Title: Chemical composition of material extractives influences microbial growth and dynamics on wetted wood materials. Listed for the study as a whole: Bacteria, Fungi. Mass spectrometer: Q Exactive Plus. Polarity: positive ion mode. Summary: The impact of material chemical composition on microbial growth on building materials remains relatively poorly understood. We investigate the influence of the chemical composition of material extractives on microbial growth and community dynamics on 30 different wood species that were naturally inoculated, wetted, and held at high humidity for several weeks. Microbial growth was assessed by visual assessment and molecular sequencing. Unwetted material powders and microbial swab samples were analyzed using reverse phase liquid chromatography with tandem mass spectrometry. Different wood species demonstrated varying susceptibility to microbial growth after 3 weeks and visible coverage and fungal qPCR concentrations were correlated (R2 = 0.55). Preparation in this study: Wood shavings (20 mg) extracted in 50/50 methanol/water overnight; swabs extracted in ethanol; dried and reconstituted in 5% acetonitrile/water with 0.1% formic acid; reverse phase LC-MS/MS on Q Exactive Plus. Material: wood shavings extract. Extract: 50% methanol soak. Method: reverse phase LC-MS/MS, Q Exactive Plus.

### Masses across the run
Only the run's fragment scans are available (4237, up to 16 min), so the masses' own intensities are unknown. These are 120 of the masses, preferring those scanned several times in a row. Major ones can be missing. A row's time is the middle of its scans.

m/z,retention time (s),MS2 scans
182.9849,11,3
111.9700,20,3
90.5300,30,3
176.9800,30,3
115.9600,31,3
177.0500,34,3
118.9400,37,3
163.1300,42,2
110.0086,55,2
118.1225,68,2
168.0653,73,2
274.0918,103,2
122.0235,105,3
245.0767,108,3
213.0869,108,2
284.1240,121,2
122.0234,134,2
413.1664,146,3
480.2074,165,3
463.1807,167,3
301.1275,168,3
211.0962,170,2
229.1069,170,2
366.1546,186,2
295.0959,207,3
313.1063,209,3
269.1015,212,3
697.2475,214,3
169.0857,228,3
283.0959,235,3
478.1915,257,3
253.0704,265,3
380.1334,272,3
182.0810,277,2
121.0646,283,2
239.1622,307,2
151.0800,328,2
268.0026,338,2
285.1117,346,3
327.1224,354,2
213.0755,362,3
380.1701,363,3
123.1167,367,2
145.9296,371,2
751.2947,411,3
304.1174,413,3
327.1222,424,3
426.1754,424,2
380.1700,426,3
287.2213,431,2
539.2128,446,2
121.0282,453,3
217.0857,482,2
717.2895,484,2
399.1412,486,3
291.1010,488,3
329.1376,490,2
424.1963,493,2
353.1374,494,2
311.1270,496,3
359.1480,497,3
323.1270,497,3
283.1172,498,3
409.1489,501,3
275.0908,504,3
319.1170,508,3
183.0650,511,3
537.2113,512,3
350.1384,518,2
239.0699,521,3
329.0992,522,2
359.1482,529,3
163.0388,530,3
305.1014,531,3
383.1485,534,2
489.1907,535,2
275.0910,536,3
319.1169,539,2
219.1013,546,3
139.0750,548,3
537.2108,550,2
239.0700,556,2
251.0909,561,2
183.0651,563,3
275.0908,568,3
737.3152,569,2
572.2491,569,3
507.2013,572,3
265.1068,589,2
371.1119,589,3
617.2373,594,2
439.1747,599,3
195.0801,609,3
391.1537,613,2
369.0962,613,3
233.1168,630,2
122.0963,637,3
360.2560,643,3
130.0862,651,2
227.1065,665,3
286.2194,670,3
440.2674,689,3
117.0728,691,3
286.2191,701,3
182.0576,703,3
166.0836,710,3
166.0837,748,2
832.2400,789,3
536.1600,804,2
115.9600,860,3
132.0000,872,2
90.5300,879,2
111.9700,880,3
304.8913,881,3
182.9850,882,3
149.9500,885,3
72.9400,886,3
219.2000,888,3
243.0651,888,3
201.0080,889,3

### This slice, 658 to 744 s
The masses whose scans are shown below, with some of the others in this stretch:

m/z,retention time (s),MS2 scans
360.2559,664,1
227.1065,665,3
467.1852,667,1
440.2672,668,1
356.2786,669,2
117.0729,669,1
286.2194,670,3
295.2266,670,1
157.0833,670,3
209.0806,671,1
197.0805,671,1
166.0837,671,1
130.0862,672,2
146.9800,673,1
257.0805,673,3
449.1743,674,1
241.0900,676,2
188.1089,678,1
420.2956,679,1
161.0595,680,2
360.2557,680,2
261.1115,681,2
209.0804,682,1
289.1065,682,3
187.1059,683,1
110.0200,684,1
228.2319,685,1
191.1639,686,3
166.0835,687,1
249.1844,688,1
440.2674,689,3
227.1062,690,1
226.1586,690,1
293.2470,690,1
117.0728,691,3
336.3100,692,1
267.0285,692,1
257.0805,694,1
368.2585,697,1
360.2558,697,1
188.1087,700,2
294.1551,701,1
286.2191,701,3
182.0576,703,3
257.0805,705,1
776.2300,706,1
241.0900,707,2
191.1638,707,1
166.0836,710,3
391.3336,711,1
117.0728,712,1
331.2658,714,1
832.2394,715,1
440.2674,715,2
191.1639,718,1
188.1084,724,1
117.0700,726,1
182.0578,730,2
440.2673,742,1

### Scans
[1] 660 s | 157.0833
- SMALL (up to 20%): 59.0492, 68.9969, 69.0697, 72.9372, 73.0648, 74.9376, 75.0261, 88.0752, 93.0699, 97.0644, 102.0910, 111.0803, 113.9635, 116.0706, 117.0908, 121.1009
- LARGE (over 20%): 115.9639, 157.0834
Fragments with one fitting formula: 116.0706 C5H10NO2+, 59.0492 C3H7O+.

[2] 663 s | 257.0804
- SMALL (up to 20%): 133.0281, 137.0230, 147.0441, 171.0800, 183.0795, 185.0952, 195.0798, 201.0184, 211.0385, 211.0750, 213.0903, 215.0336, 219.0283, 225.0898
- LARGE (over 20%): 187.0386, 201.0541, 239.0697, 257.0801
Ion formula C15H13O4+; adduct and structure open.
Peak formulas, by exact mass:
- 257.0801 precursor
- 239.0697 C15H11O3+ (loss of H2O)
- 215.0336 C12H7O4+ (loss of C3H6)
- 213.0903 C14H13O2+ (loss of CO2)
- 211.0750 C14H11O2+ (loss of CH2O2)
- 211.0385 C13H7O3+ (loss of C2H6O)
- 201.0541 C12H9O3+ (loss of C3H4O)
- 195.0798 C14H11O+ (loss of CH2O3)
- 187.0386 C11H7O3+ (loss of C4H6O)
- 185.0952 C13H13O+ (loss of C2O3)
- 183.0795 C13H11O+ (loss of C2H2O3)
- 171.0800 C12H11O+ (loss of C3H2O3)
- 147.0441 C9H7O2+
- 137.0230 C7H5O3+
- 133.0281 C8H5O2+

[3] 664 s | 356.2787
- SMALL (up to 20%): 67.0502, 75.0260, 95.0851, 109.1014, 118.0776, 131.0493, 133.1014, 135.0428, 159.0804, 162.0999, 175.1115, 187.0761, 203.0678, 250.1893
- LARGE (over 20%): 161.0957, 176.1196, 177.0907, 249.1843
Tentatively 1,4-bis(2-tert-butylperoxypropan-2-yl)benzene, CC(C)(C)OOC(C)(C)c1ccc(C(C)(C)OOC(C)(C)C)cc1 (C20H34O4, [M+NH4]+).
Possible structures for C20H34O4 [M+NH4]+ (probability):
- 0.57 1,4-bis(2-tert-butylperoxypropan-2-yl)benzene, CC(C)(C)OOC(C)(C)c1ccc(C(C)(C)OOC(C)(C)C)cc1
- 0.43 not listed
Peak formulas, by exact mass:
- 177.0907 C11H13O2+
- 175.1115 C12H15O+
- 161.0957 C11H13O+

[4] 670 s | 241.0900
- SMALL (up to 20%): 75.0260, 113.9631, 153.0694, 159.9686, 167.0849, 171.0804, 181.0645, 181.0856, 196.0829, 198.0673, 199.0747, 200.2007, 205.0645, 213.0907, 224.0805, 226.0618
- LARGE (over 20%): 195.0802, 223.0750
Likely calcium adduct ion: CaC14H17O+.

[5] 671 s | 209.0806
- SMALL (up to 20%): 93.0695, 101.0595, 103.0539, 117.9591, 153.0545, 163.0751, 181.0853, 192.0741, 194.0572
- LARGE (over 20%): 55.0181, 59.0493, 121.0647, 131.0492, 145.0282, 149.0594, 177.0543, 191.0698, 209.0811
Ion formula C11H13O4+; adduct and structure open.
Possible structures for C11H12O4 [M+H]+ (probability):
- 0.19 Sinapaldehyde, COc1cc(C=CC=O)cc(OC)c1O
- 0.06 Methyl ferulate, COC(=O)C=Cc1ccc(O)c(OC)c1
- 0.75 not listed
Peak formulas, by exact mass:
- 209.0811 precursor
- 191.0698 C11H11O3+ (loss of H2O)
- 181.0853 C10H13O3+ (loss of CO)
- 177.0543 C10H9O3+ (loss of CH4O)
- 163.0751 C10H11O2+ (loss of CH2O2)
- 153.0545 C8H9O3+ (loss of C3H4O)
- 149.0594 C9H9O2+ (loss of C2H4O2)
- 145.0282 C9H5O2+
- 131.0492 C9H7O+ (loss of C2H6O3)
- 121.0647 C8H9O+ (loss of C3H4O3)
- 103.0539 C8H7+
- 101.0595 C5H9O2+
- 93.0695 C7H9+
- 59.0493 C3H7O+
- 55.0181 C3H3O+

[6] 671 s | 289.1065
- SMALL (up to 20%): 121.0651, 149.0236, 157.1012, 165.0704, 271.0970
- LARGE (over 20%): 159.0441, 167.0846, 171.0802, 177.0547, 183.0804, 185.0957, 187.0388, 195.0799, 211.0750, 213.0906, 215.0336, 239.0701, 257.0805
Ion C16H17O5+, likely [M+H]+ of C16H16O5; structure open.
Peak formulas, by exact mass:
- 271.0970 C16H15O4+ (loss of H2O)
- 257.0805 C15H13O4+ (loss of CH4O)
- 239.0701 C15H11O3+
- 215.0336 C12H7O4+ (loss of C4H10O)
- 213.0906 C14H13O2+ (loss of C2H4O3)
- 211.0750 C14H11O2+ (loss of C2H6O3)
- 195.0799 C14H11O+ (loss of C2H6O4)
- 187.0388 C11H7O3+
- 185.0957 C13H13O+
- 183.0804 C13H11O+
- 177.0547 C10H9O3+
- 171.0802 C12H11O+
- 167.0846 C13H11+
- 165.0704 C13H9+
- 159.0441 C10H7O2+
- 157.1012 C12H13+
- 149.0236 C8H5O3+
- 121.0651 C8H9O+

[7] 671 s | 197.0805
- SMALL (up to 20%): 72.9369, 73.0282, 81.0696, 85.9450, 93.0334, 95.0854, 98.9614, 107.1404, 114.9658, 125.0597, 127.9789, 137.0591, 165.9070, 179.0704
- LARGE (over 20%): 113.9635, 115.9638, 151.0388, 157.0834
Ion C10H13O4+, likely [M+H]+ of C10H12O4; structure open. Much of the strong signal is not assigned to this ion.

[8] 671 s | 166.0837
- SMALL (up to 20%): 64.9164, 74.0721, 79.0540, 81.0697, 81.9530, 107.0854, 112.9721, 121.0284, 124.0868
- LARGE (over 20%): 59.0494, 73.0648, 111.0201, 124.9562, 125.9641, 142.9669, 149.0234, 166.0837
Fragments with one fitting formula: 81.0697 C6H9+, 59.0494 C3H7O+.

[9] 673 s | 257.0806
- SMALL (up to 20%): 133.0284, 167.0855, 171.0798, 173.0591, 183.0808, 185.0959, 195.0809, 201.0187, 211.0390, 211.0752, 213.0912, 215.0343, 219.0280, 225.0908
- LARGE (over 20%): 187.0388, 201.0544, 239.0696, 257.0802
Ion formula C15H13O4+; adduct and structure open.
Peak formulas, by exact mass:
- 257.0802 precursor
- 239.0696 C15H11O3+ (loss of H2O)
- 215.0343 C12H7O4+ (loss of C3H6)
- 213.0912 C14H13O2+ (loss of CO2)
- 211.0752 C14H11O2+ (loss of CH2O2)
- 211.0390 C13H7O3+ (loss of C2H6O)
- 201.0544 C12H9O3+ (loss of C3H4O)
- 195.0809 C14H11O+ (loss of CH2O3)
- 187.0388 C11H7O3+ (loss of C4H6O)
- 185.0959 C13H13O+ (loss of C2O3)
- 183.0808 C13H11O+ (loss of C2H2O3)
- 173.0591 C11H9O2+ (loss of C4H4O2)
- 171.0798 C12H11O+ (loss of C3H2O3)
- 167.0855 C13H11+ (loss of C2H2O4)
- 133.0284 C8H5O2+

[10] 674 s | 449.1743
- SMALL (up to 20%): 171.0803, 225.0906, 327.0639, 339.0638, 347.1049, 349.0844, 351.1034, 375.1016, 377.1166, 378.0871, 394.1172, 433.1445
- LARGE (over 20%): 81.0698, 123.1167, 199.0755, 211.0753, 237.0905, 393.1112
Mass differences fit C4H8 to 393.1112. Tentative formulas, best first: C30H25O4+ 0.57; C22H29N2O6S+ 0.28. Under C30H25O4+: fragment formulas: 433.1445 C29H21O4+, 393.1112 C26H17O4+, 377.1166 C26H17O3+, 375.1016 C26H15O3+, 351.1034 C24H15O3+, 349.0844 C24H13O3+, 347.1049 C25H15O2+, 327.0639 C21H11O4+, 237.0905 C16H13O2+, 225.0906 C15H13O2+, 211.0753 C14H11O2+, 199.0755 C13H11O2+, 171.0803 C12H11O+, 81.0698 C6H9+.

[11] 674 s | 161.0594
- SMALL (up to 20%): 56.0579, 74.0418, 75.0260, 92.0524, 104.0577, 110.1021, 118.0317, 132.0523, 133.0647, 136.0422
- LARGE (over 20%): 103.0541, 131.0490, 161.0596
Ion formula C10H9O2+; adduct and structure open.
Peak formulas, by exact mass:
- 161.0596 precursor
- 133.0647 C9H9O+ (loss of CO)
- 131.0490 C9H7O+ (loss of CH2O)
- 103.0541 C8H7+ (loss of C2H2O2)

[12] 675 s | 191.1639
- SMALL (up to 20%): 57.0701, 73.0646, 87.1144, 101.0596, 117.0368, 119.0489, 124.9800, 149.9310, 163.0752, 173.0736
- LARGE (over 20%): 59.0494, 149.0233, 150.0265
Ion C10H23O3+, likely [M+H]+ of C10H22O3; structure open. Likely class: Organooxygen compounds.
Possible structures for C10H22O3 [M+H]+ (probability):
- 0.17 1-(1-butoxypropan-2-yloxy)propan-2-ol, CCCCOCC(C)OCC(C)O
- 0.03 3-(3-butoxypropoxy)propan-1-ol, CCCCOCCCOCCCO (in silico)
- 0.80 not listed
Peak formulas, by exact mass:
- 101.0596 C5H9O2+
- 73.0646 C4H9O+
- 59.0494 C3H7O+
- 57.0701 C4H9+

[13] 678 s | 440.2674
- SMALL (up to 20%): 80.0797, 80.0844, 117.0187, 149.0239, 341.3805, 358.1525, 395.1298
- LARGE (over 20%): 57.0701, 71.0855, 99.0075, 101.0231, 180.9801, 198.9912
[M+NH4]+ of C20H38O7S. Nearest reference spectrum Docusate, C(OC(=O)C(CC(=O)OCC(CC)CCCC)S(=O)(=O)O)C(CC)CCCC; the fit is partial, so an isomer is as likely. (Lipids and lipid-like molecules > Fatty Acyls).
Peak formulas, by exact mass:
- 198.9912 C4H7O7S+
- 180.9801 C4H5O6S+
- 117.0187 C4H5O4+
- 101.0231 C4H5O3+
- 99.0075 C4H3O3+
- 71.0855 C5H11+
- 57.0701 C4H9+

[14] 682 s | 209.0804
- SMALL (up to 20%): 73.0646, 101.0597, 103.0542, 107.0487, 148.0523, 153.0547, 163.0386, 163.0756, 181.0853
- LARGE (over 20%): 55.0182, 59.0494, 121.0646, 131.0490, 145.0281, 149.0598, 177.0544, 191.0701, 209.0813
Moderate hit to Sinapaldehyde, c1(OC)cc(C=CC=O)cc(OC)c1O; C11H12O4 as [M+H]+. The formula is firmer than the structure. (Benzenoids / Phenols).
Peak formulas, by exact mass:
- 209.0813 precursor
- 191.0701 C11H11O3+ (loss of H2O)
- 177.0544 C10H9O3+ (loss of CH4O)
- 153.0547 C8H9O3+ (loss of C3H4O)
- 149.0598 C9H9O2+ (loss of C2H4O2)
- 145.0281 C9H5O2+
- 131.0490 C9H7O+ (loss of C2H6O3)
- 121.0646 C8H9O+ (loss of C3H4O3)
- 107.0487 C7H7O+
- 103.0542 C8H7+
- 55.0182 C3H3O+

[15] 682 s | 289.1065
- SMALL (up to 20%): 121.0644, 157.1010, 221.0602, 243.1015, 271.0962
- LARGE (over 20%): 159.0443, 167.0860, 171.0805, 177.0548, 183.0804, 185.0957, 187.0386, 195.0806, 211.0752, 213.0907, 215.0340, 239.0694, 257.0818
Ion C16H17O5+, likely [M+H]+ of C16H16O5; structure open.
Peak formulas, by exact mass:
- 271.0962 C16H15O4+ (loss of H2O)
- 257.0818 C15H13O4+ (loss of CH4O)
- 243.1015 C15H15O3+ (loss of CH2O2)
- 239.0694 C15H11O3+
- 221.0602 C15H9O2+
- 215.0340 C12H7O4+ (loss of C4H10O)
- 213.0907 C14H13O2+ (loss of C2H4O3)
- 211.0752 C14H11O2+ (loss of C2H6O3)
- 195.0806 C14H11O+ (loss of C2H6O4)
- 187.0386 C11H7O3+
- 185.0957 C13H13O+
- 183.0804 C13H11O+
- 177.0548 C10H9O3+
- 171.0805 C12H11O+
- 167.0860 C13H11+
- 159.0443 C10H7O2+
- 157.1010 C12H13+
- 121.0644 C8H9O+

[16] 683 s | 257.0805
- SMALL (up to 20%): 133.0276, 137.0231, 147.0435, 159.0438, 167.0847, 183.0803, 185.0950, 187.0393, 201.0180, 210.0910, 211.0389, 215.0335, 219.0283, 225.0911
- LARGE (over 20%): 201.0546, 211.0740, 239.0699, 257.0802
Ion formula C15H13O4+; adduct and structure open.
Peak formulas, by exact mass:
- 257.0802 precursor
- 239.0699 C15H11O3+ (loss of H2O)
- 215.0335 C12H7O4+ (loss of C3H6)
- 211.0740 C14H11O2+ (loss of CH2O2)
- 211.0389 C13H7O3+ (loss of C2H6O)
- 201.0546 C12H9O3+ (loss of C3H4O)
- 187.0393 C11H7O3+ (loss of C4H6O)
- 185.0950 C13H13O+ (loss of C2O3)
- 183.0803 C13H11O+ (loss of C2H2O3)
- 167.0847 C13H11+ (loss of C2H2O4)
- 159.0438 C10H7O2+ (loss of C5H6O2)
- 147.0435 C9H7O2+
- 137.0231 C7H5O3+
- 133.0276 C8H5O2+

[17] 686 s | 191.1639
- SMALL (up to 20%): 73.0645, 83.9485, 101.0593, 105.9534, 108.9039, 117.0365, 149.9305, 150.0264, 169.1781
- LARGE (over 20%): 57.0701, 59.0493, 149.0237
Ion C10H23O3+, likely [M+H]+ of C10H22O3; structure open. Likely class: Organooxygen compounds.
Possible structures for C10H22O3 [M+H]+ (probability):
- 0.17 1-(1-butoxypropan-2-yloxy)propan-2-ol, CCCCOCC(C)OCC(C)O
- 0.03 3-(3-butoxypropoxy)propan-1-ol, CCCCOCCCOCCCO (in silico)
- 0.80 not listed
Peak formulas, by exact mass:
- 101.0593 C5H9O2+
- 73.0645 C4H9O+
- 59.0493 C3H7O+
- 57.0701 C4H9+

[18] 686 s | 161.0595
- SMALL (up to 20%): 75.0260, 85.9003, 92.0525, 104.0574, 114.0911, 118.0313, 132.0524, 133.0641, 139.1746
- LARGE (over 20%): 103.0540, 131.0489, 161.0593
Ion formula C10H9O2+; adduct and structure open.
Peak formulas, by exact mass:
- 161.0593 precursor
- 131.0489 C9H7O+ (loss of CH2O)
- 103.0540 C8H7+ (loss of C2H2O2)

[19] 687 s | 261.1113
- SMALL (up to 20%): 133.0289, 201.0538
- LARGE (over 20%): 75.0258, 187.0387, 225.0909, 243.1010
Ion C15H17O4+, likely [M+H]+ of C15H16O4; structure open.
Peak formulas, by exact mass:
- 243.1010 C15H15O3+ (loss of H2O)
- 225.0909 C15H13O2+ (loss of 2 H2O)
- 201.0538 C12H9O3+ (loss of C3H8O)
- 187.0387 C11H7O3+ (loss of C4H10O)
- 133.0289 C8H5O2+

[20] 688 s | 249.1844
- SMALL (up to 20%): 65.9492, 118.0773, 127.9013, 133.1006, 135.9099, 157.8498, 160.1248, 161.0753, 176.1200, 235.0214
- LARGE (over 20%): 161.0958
Ion formula C16H25O2+; adduct and structure open. Possibly formed in the source.
Peak formulas, by exact mass:
- 161.0958 C11H13O+ (loss of C5H12O)

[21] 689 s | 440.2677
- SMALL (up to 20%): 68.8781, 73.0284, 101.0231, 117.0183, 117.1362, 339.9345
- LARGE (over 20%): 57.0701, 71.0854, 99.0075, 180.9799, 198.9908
Level 3: C20H38O7S | [M+NH4]+ | Docusate or isomer | CCCCC(CC)COC(=O)CC(C(=O)OCC(CC)CCCC)S(=O)(=O)O. Class: Fatty Acyls.
Peak formulas, by exact mass:
- 198.9908 C4H7O7S+
- 180.9799 C4H5O6S+
- 117.0183 C4H5O4+
- 101.0231 C4H5O3+
- 99.0075 C4H3O3+
- 71.0854 C5H11+
- 57.0701 C4H9+

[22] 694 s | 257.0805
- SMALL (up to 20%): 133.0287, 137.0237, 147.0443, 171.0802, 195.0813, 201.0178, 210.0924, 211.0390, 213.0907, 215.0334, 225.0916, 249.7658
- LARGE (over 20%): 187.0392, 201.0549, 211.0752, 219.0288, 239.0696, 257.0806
Ion formula C15H13O4+; adduct and structure open.
Peak formulas, by exact mass:
- 257.0806 precursor
- 239.0696 C15H11O3+ (loss of H2O)
- 215.0334 C12H7O4+ (loss of C3H6)
- 213.0907 C14H13O2+ (loss of CO2)
- 211.0752 C14H11O2+ (loss of CH2O2)
- 211.0390 C13H7O3+ (loss of C2H6O)
- 201.0549 C12H9O3+ (loss of C3H4O)
- 195.0813 C14H11O+ (loss of CH2O3)
- 187.0392 C11H7O3+ (loss of C4H6O)
- 171.0802 C12H11O+ (loss of C3H2O3)
- 147.0443 C9H7O2+
- 137.0237 C7H5O3+
- 133.0287 C8H5O2+

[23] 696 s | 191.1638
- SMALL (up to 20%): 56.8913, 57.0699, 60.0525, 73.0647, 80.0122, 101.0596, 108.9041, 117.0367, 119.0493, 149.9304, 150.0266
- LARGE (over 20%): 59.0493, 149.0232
Ion C10H23O3+, likely [M+H]+ of C10H22O3; structure open. Likely class: Organooxygen compounds.
Possible structures for C10H22O3 [M+H]+ (probability):
- 0.17 1-(1-butoxypropan-2-yloxy)propan-2-ol, CCCCOCC(C)OCC(C)O
- 0.03 3-(3-butoxypropoxy)propan-1-ol, CCCCOCCCOCCCO (in silico)
- 0.80 not listed
Peak formulas, by exact mass:
- 101.0596 C5H9O2+
- 73.0647 C4H9O+
- 59.0493 C3H7O+
- 57.0699 C4H9+

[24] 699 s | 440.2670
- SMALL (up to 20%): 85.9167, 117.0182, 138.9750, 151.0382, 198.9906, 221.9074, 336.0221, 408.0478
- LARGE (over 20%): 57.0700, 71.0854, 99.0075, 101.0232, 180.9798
C20H38O7S, [M+NH4]+: Docusate or an isomer (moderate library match). CCCCC(CC)COC(=O)CC(C(=O)OCC(CC)CCCC)S(=O)(=O)O. Belongs to Fatty Acyls.
Peak formulas, by exact mass:
- 198.9906 C4H7O7S+
- 180.9798 C4H5O6S+
- 117.0182 C4H5O4+
- 101.0232 C4H5O3+
- 99.0075 C4H3O3+
- 71.0854 C5H11+
- 57.0700 C4H9+

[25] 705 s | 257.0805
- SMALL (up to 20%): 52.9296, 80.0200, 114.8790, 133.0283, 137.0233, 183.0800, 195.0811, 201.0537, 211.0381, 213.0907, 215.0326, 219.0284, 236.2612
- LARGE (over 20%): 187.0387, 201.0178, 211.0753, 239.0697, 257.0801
Ion formula C15H13O4+; adduct and structure open.
Peak formulas, by exact mass:
- 257.0801 precursor
- 239.0697 C15H11O3+ (loss of H2O)
- 215.0326 C12H7O4+ (loss of C3H6)
- 213.0907 C14H13O2+ (loss of CO2)
- 211.0753 C14H11O2+ (loss of CH2O2)
- 211.0381 C13H7O3+ (loss of C2H6O)
- 201.0537 C12H9O3+ (loss of C3H4O)
- 195.0811 C14H11O+ (loss of CH2O3)
- 187.0387 C11H7O3+ (loss of C4H6O)
- 183.0800 C13H11O+ (loss of C2H2O3)
- 137.0233 C7H5O3+
- 133.0283 C8H5O2+

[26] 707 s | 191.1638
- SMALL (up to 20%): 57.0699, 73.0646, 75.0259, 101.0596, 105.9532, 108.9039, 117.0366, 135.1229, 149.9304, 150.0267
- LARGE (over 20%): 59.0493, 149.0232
Ion C10H23O3+, likely [M+H]+ of C10H22O3; structure open. Likely class: Organooxygen compounds.
Possible structures for C10H22O3 [M+H]+ (probability):
- 0.17 1-(1-butoxypropan-2-yloxy)propan-2-ol, CCCCOCC(C)OCC(C)O
- 0.03 3-(3-butoxypropoxy)propan-1-ol, CCCCOCCCOCCCO (in silico)
- 0.80 not listed
Peak formulas, by exact mass:
- 101.0596 C5H9O2+
- 73.0646 C4H9O+
- 59.0493 C3H7O+
- 57.0699 C4H9+

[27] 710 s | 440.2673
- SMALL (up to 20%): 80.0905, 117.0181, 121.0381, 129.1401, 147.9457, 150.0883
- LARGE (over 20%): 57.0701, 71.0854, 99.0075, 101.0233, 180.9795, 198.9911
[M+NH4]+ of C20H38O7S. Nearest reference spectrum Docusate, CCCCC(CC)COC(=O)CC(C(=O)OCC(CC)CCCC)S(=O)(=O)O; the fit is partial, so an isomer is as likely. Class: Lipids and lipid-like molecules > Fatty Acyls.
Peak formulas, by exact mass:
- 198.9911 C4H7O7S+
- 180.9795 C4H5O6S+
- 117.0181 C4H5O4+
- 101.0233 C4H5O3+
- 99.0075 C4H3O3+
- 71.0854 C5H11+
- 57.0701 C4H9+

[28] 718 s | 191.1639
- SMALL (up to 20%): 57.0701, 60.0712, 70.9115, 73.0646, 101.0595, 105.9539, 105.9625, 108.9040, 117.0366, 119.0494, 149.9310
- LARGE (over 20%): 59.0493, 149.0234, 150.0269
Ion C10H23O3+, likely [M+H]+ of C10H22O3; structure open. Likely class: Organooxygen compounds.
Possible structures for C10H22O3 [M+H]+ (probability):
- 0.17 1-(1-butoxypropan-2-yloxy)propan-2-ol, CCCCOCC(C)OCC(C)O
- 0.03 3-(3-butoxypropoxy)propan-1-ol, CCCCOCCCOCCCO (in silico)
- 0.80 not listed
Peak formulas, by exact mass:
- 101.0595 C5H9O2+
- 73.0646 C4H9O+
- 59.0493 C3H7O+
- 57.0701 C4H9+

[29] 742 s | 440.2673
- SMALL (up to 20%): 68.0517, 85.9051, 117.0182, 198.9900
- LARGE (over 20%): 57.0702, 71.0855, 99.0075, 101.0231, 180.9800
Ion formula C20H42NO7S+; adduct and structure open.
Peak formulas, by exact mass:
- 198.9900 C4H7O7S+
- 180.9800 C4H5O6S+
- 117.0182 C4H5O4+
- 101.0231 C4H5O3+
- 99.0075 C4H3O3+
- 71.0855 C5H11+
- 57.0702 C4H9+

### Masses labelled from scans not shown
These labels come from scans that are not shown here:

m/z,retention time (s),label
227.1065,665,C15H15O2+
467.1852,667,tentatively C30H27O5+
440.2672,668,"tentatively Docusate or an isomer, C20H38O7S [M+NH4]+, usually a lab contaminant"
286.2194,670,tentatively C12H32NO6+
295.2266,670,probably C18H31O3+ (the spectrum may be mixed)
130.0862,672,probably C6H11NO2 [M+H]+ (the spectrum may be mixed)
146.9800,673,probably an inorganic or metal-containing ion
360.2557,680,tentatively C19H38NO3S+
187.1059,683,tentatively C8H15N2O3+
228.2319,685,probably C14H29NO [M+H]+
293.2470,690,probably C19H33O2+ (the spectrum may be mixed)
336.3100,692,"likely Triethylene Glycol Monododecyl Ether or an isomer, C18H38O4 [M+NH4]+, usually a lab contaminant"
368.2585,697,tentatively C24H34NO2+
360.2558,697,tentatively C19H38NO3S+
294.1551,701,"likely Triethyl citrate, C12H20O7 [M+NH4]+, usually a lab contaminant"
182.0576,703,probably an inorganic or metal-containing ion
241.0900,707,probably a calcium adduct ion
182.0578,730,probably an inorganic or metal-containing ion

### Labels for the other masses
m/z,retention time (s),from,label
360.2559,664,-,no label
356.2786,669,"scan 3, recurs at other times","tentatively 1,4-bis(2-tert-butylperoxypropan-2-yl)benzene, C20H34O4 [M+NH4]+, usually a lab contaminant (perhaps background, or a peak's tail)"
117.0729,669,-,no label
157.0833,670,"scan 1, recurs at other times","no label (perhaps background, or a peak's tail)"
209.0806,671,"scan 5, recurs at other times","C11H13O4+ (perhaps background, or a peak's tail)"
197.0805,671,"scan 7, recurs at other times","probably C10H12O4 [M+H]+ (the spectrum may be mixed) (perhaps background, or a peak's tail)"
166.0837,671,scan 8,no label
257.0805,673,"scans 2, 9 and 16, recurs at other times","C15H13O4+ (perhaps background, or a peak's tail)"
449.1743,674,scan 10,no label
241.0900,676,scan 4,probably a calcium adduct ion
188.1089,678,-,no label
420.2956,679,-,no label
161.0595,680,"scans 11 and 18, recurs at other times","C10H9O2+ (perhaps background, or a peak's tail)"
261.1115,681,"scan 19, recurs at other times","probably C15H16O4 [M+H]+ (perhaps background, or a peak's tail)"
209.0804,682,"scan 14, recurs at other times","tentatively Sinapaldehyde or an isomer, C11H12O4 [M+H]+ (perhaps background, or a peak's tail)"
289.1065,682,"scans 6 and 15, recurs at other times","probably C16H16O5 [M+H]+ (perhaps background, or a peak's tail)"
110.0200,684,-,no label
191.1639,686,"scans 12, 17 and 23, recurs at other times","probably C10H22O3 [M+H]+ (perhaps background, or a peak's tail)"
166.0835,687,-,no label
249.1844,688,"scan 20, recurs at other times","C16H25O2+ (perhaps background, or a peak's tail)"
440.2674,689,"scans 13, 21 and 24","tentatively Docusate or an isomer, C20H38O7S [M+NH4]+, usually a lab contaminant"
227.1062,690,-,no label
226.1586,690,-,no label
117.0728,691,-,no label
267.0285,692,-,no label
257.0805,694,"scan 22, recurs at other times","C15H13O4+ (perhaps background, or a peak's tail)"
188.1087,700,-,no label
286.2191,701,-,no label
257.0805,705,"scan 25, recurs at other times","C15H13O4+ (perhaps background, or a peak's tail)"
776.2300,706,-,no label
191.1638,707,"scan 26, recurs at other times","probably C10H22O3 [M+H]+ (perhaps background, or a peak's tail)"
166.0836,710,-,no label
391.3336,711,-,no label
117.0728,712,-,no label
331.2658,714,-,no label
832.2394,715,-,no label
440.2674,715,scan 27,"tentatively Docusate or an isomer, C20H38O7S [M+NH4]+, usually a lab contaminant"
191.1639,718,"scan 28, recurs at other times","probably C10H22O3 [M+H]+ (perhaps background, or a peak's tail)"
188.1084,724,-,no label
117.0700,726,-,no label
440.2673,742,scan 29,C20H42NO7S+